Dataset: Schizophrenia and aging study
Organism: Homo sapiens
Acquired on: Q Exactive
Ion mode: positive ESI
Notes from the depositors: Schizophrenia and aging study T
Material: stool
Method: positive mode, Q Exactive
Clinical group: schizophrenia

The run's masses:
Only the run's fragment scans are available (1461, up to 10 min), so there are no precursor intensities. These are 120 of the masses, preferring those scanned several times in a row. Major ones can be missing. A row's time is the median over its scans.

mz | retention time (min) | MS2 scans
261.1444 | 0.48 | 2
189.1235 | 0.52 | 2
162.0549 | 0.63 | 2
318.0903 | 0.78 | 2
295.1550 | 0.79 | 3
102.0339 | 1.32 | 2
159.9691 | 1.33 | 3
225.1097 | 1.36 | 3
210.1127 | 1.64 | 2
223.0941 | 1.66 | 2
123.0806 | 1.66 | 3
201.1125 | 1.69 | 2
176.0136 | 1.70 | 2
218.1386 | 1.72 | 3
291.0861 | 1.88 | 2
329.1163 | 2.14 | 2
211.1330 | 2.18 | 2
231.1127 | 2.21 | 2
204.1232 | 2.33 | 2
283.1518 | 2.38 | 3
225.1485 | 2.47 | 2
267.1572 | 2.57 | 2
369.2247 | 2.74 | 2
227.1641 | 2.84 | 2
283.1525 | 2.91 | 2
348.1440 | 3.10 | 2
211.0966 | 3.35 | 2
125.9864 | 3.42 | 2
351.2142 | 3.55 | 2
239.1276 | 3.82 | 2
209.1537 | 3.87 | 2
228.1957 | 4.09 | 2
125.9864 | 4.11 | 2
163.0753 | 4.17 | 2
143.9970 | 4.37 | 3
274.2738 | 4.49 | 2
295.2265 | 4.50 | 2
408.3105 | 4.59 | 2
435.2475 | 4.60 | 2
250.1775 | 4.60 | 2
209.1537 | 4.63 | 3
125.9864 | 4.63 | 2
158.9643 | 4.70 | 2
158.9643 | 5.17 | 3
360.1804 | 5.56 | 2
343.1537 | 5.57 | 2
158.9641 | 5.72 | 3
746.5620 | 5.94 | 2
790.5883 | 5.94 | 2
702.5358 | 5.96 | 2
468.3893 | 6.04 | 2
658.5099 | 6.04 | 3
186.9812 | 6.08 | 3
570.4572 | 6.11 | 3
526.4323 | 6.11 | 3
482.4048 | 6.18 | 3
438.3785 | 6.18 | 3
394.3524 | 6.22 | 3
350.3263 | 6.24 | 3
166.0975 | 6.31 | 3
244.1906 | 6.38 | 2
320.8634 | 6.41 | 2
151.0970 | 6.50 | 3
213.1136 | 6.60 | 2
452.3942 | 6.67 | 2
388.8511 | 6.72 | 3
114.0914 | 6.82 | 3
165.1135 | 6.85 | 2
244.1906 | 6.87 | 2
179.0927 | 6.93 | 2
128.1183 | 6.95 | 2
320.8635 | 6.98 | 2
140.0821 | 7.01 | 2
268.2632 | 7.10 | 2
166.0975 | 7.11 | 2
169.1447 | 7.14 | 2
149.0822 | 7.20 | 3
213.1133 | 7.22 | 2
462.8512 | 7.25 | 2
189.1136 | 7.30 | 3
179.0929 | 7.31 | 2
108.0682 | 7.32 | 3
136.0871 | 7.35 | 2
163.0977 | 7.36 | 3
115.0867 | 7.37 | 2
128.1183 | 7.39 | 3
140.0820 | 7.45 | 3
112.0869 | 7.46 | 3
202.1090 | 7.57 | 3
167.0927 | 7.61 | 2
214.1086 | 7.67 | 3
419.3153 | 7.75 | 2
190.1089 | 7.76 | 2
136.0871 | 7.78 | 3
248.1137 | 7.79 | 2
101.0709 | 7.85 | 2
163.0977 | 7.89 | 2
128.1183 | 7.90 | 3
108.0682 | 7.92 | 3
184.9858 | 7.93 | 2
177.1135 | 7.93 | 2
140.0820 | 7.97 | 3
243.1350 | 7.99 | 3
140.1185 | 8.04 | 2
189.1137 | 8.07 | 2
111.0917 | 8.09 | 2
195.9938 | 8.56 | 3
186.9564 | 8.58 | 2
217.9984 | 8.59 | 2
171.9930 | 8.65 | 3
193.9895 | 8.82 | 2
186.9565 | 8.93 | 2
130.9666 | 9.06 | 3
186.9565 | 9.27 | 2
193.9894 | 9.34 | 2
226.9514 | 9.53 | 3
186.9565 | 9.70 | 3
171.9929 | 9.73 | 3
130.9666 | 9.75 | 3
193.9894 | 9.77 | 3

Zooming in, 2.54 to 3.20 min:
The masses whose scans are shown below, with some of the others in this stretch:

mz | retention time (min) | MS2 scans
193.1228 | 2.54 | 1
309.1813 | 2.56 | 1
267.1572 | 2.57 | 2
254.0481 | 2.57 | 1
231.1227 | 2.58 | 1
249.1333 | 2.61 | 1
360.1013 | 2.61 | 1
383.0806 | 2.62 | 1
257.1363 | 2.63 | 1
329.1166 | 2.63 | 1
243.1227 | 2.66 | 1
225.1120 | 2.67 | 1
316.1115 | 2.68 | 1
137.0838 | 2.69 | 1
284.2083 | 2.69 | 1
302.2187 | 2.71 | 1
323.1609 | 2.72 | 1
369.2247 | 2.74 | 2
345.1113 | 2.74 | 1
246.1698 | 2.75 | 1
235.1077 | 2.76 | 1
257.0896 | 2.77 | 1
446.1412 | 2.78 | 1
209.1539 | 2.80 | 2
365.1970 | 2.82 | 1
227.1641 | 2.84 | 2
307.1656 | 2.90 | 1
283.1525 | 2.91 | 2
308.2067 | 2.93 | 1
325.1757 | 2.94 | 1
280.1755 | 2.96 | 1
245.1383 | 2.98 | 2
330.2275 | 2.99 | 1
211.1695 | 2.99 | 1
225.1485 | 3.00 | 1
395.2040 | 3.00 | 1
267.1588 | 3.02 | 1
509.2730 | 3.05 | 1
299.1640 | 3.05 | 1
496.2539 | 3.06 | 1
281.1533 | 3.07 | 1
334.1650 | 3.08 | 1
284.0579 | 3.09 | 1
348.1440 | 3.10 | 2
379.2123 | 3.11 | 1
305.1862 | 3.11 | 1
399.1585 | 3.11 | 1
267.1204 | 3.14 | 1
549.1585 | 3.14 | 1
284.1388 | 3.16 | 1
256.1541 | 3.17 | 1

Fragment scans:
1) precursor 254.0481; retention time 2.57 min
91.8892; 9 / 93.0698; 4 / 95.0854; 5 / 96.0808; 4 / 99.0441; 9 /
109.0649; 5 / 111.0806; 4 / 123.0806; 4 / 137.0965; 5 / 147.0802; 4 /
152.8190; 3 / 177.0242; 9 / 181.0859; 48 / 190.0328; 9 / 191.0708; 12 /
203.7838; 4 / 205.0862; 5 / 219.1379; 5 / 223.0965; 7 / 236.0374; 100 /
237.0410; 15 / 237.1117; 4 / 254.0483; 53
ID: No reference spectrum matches. No formula scored well. Mass differences fit H2O to 236.0374. Low-mass fragments fit 109.0649 C7H9O+, 99.0441 C5H7O2+.

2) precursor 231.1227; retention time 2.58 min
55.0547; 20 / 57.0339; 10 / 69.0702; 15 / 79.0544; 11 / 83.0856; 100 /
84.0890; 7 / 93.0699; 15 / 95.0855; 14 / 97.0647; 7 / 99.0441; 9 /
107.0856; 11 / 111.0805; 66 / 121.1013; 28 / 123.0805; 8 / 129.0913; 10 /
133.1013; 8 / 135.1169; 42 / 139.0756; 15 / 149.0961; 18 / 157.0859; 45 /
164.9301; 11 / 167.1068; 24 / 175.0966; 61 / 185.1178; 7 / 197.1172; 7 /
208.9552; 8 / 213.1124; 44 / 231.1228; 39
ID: Ion formula C11H19O5+; adduct and structure open.

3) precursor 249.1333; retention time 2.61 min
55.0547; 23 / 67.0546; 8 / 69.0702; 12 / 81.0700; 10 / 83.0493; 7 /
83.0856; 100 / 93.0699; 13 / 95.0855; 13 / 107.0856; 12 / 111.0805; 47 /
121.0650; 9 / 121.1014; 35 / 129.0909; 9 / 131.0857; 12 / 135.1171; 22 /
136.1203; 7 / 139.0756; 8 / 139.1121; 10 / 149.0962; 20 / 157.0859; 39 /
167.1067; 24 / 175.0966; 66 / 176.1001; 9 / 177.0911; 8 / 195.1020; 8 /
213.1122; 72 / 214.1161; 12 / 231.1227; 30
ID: Tentatively the lipid MG 8:1;O2 (C11H20O6, [M+H]+).

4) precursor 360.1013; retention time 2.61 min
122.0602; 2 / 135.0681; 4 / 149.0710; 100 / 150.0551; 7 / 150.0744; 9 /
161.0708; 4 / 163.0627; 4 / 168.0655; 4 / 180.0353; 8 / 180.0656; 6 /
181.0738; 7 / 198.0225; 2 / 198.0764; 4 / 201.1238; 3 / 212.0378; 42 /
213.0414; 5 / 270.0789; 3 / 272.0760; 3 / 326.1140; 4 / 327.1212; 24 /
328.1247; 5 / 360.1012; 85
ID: C17H17N3O4S, [M+H]+: Omeprazole sulfide 5-carboxylic acid or an isomer (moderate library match). COc1ccc2[nH]c(SCc3ncc(C(=O)O)c(OC)c3C)nc2c1

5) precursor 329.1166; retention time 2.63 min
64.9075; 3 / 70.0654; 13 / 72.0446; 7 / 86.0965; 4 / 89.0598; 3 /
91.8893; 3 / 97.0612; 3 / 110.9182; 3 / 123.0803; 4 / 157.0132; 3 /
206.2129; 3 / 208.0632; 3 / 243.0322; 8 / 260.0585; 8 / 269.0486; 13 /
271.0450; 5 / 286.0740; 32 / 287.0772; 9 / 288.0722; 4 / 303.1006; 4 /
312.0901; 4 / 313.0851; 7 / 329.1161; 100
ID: C17H18ClN4O+; most likely C17H17ClN4O as [M+H]+. No structure assigned.

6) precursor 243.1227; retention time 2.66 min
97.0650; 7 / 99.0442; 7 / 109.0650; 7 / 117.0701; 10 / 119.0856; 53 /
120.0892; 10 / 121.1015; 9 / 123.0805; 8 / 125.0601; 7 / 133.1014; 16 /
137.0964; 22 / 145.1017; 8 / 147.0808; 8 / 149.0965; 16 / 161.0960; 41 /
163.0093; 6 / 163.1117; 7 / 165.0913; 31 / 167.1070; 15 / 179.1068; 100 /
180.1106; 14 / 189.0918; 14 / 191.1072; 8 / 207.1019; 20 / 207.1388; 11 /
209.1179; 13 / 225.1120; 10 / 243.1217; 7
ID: C12H19O5+; most likely C12H18O5 as [M+H]+. No structure assigned.

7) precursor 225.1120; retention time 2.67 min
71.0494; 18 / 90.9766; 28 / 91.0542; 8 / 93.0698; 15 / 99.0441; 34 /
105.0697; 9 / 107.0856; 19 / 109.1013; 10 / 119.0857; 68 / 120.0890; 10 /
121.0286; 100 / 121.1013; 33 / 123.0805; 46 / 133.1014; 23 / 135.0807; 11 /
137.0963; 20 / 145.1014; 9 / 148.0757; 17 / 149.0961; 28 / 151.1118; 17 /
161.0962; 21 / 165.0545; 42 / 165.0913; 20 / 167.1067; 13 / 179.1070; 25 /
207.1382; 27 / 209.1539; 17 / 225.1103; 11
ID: Appears at about the same time as scan 6, and together they fit one molecule, C12H18O5, as [M+H]+ there and [M+H-H2O]+ here. That would make the ion C12H17O4+.

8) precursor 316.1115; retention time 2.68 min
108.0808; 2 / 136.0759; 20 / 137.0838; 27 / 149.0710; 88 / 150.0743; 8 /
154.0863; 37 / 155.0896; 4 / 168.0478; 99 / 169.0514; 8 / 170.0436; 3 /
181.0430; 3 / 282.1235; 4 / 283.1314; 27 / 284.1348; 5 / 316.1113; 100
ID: [M+H]+ of Omeprazole 4-desmethylthioether (C16H17N3O2S); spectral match. COc1ccc2[nH]c(SCc3[nH]cc(C)c(=O)c3C)nc2c1

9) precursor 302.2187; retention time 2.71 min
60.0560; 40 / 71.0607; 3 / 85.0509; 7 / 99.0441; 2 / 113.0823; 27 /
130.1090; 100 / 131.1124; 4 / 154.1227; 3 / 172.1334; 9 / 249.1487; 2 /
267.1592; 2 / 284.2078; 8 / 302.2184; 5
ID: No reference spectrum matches. Ranked ion formulas (unconfirmed): C13H28N5O3+ 0.87. Top candidate: [M+H]+ of C13H27N5O3. Low-mass fragments fit 113.0823 C4H9N4+.

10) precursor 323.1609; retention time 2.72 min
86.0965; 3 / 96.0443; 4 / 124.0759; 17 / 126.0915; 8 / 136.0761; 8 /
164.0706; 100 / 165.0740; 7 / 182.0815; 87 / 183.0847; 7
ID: Tentative composition C16H23N2O5+.

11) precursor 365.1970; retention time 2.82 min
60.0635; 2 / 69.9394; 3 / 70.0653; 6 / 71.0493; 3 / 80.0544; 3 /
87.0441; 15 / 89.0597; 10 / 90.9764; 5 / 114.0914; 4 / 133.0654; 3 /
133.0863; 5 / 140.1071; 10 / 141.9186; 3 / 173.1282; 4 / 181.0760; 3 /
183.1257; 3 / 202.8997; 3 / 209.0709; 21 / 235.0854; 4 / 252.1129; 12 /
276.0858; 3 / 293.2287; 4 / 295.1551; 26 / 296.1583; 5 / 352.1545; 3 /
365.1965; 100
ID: C21H25N4O2+; most likely C21H24N4O2 as [M+H]+. No structure assigned.

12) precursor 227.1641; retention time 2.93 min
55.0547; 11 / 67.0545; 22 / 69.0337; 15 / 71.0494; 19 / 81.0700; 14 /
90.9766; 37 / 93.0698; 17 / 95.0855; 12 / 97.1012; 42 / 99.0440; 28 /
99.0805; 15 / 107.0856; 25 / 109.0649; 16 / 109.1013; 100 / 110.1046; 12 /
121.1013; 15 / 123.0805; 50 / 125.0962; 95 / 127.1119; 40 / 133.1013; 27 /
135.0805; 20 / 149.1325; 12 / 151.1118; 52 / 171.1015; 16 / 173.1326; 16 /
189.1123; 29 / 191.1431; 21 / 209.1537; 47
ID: C13H23O3+; most likely C13H22O3 as [M+H]+. No structure assigned.

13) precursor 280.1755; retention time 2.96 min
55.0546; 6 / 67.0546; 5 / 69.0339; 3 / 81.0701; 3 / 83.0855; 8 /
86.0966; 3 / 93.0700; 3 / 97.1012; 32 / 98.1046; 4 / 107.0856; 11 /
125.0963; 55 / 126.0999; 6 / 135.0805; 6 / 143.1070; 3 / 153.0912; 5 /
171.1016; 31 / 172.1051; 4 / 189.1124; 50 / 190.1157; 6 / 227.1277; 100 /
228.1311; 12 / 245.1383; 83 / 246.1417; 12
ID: C12H26NO6+; most likely C12H22O6 as [M+NH4]+. No structure assigned.

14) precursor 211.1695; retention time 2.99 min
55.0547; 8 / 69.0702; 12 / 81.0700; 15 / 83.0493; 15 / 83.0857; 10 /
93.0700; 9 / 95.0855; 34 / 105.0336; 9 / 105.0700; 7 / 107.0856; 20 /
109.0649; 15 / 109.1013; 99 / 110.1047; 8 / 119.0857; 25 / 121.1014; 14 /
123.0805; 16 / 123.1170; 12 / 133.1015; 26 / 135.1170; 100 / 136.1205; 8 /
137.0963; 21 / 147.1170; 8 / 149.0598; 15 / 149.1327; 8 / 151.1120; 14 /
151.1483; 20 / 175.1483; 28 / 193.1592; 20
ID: Ion formula C13H23O2+; adduct and structure open.

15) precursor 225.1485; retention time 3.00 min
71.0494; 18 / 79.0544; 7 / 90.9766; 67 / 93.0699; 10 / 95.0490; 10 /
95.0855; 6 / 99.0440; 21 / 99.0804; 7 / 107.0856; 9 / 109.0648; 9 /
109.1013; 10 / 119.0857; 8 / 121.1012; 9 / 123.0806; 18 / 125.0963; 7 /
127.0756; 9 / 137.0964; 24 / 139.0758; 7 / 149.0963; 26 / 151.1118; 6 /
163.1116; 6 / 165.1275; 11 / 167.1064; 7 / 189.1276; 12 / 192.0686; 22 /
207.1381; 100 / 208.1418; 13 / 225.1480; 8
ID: C13H21O3+; most likely C13H20O3 as [M+H]+. No structure assigned.

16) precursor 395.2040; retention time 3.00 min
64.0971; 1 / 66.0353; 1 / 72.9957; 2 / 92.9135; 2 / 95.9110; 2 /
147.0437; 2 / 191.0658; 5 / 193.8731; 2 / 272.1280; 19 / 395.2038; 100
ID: Ion formula C19H32NaO7+; adduct and structure open. Another ion of the same compound would help confirm this.

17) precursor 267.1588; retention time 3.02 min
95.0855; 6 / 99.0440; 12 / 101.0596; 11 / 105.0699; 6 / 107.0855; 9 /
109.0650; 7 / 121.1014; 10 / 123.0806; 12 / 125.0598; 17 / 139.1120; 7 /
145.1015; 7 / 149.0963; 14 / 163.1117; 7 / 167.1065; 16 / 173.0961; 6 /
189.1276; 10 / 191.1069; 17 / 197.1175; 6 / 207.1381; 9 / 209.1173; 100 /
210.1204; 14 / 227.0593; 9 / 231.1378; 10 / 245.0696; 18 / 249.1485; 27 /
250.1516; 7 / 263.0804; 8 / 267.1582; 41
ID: Ion formula C15H23O4+; adduct and structure open.

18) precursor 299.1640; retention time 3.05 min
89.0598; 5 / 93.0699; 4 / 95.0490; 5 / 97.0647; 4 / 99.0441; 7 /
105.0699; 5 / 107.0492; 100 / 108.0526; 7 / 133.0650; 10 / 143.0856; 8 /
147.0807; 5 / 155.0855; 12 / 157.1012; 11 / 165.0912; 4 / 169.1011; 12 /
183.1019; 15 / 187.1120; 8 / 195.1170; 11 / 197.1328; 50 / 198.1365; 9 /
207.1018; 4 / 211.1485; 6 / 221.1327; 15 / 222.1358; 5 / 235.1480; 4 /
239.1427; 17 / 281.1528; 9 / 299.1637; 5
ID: Ion formula C19H23O3+; adduct and structure open.

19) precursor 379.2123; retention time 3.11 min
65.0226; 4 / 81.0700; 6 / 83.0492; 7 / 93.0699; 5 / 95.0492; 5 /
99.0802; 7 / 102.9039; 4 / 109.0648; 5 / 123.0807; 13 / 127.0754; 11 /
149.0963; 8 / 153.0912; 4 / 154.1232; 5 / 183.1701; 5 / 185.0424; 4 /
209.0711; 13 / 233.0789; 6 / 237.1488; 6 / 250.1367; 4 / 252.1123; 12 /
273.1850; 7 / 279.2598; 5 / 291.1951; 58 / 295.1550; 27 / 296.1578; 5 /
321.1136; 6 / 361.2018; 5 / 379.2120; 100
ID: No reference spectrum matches. Ranked ion formulas (unconfirmed): C22H27N4O2+ 0.52; C21H31O6+ 0.47. Top candidate: [M+H]+ of C22H26N4O2. Low-mass fragments fit 149.0963 C10H13O+, 127.0754 C7H11O2+, 123.0807 C8H11O+, 99.0802 C6H11O+, 83.0492 C5H7O+.

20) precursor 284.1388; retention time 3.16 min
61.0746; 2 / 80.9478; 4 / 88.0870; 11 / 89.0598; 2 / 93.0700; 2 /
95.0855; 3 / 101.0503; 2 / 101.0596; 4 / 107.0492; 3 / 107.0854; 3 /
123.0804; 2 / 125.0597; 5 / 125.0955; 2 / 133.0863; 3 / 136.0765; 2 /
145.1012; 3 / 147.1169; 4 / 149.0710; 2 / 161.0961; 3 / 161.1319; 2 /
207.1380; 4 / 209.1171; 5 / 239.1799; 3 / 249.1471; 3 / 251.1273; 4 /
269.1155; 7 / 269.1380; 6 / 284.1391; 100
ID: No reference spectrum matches. No formula scored well. Low-mass fragments fit 147.1169 C11H15+, 125.0597 C7H9O2+, 101.0596 C5H9O2+, 95.0855 C7H11+, 88.0870 C3H10N3+.

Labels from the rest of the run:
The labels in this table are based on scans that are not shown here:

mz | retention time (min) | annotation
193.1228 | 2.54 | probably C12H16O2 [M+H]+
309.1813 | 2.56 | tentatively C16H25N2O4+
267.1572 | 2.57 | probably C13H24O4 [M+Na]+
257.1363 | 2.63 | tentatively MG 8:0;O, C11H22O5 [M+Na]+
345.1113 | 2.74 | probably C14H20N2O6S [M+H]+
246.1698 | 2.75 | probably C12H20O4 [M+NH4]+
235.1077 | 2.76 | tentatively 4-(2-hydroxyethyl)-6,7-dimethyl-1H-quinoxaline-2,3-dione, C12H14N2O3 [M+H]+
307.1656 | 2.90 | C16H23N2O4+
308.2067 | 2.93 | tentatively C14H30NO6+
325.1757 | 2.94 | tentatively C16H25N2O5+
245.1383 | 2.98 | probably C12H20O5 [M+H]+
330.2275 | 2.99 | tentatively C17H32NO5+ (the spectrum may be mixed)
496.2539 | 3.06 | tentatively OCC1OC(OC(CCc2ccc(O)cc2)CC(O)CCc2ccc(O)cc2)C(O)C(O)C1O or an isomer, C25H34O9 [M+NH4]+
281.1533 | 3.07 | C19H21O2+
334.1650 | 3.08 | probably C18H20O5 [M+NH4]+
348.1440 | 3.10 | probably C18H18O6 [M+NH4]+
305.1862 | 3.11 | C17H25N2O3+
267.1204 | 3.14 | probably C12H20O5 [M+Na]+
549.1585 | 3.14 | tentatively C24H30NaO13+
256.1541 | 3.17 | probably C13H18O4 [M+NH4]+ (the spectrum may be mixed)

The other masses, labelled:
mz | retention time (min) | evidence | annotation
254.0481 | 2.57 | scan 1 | unknown
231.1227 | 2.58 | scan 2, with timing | probably [M+H-H2O]+ of the molecule that gives 249.1333 (tentatively MG 8:1;O2)
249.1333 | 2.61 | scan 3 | tentatively MG 8:1;O2, C11H20O6 [M+H]+
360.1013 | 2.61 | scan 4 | tentatively Omeprazole sulfide 5-carboxylic acid or an isomer, C17H17N3O4S [M+H]+
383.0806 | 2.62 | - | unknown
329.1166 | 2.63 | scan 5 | probably C17H17ClN4O [M+H]+
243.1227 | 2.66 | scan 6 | probably C12H18O5 [M+H]+
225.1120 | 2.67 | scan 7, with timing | probably [M+H-H2O]+ of the molecule that gives 243.1227 (C12H18O5)
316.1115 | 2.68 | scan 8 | putatively Omeprazole 4-desmethylthioether, C16H17N3O2S [M+H]+
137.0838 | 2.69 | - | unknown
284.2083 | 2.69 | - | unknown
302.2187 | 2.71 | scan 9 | unknown
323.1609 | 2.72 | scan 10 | tentatively C16H23N2O5+
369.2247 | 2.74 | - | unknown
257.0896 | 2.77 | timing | probably [M+Na]+ of the molecule that gives 235.1077 (C12H14N2O3)
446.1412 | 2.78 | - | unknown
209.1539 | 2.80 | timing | probably [M+H-H2O]+ of the molecule that gives 227.1641 (C13H22O3)
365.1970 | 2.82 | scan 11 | probably C21H24N4O2 [M+H]+
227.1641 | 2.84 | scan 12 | probably C13H22O3 [M+H]+
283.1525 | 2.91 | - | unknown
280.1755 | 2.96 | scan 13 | probably C12H22O6 [M+NH4]+
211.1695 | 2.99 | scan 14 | C13H23O2+
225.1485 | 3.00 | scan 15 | probably C13H20O3 [M+H]+
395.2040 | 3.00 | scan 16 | probably C19H32NaO7+
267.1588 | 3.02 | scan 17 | C15H23O4+
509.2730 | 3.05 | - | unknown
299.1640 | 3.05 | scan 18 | C19H23O3+
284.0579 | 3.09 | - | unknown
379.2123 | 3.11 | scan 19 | unknown
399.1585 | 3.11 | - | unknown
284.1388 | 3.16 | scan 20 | unknown

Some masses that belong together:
- At 2.61 min, 2 masses probably come from one molecule, tentatively MG 8:1;O2 (C11H20O6): 249.1333 [M+H]+ and 231.1227 [M+H-H2O]+.
- At 2.66 min, 2 masses probably come from one molecule, C12H18O5: 243.1227 [M+H]+ and 225.1120 [M+H-H2O]+.
- At 2.76 min, 2 masses probably come from one molecule, tentatively 4-(2-hydroxyethyl)-6,7-dimethyl-1H-quinoxaline-2,3-dione (C12H14N2O3): 235.1077 [M+H]+ and 257.0896 [M+Na]+.
- At 2.84 min, 2 masses probably come from one molecule, C13H22O3: 227.1641 [M+H]+ and 209.1539 [M+H-H2O]+.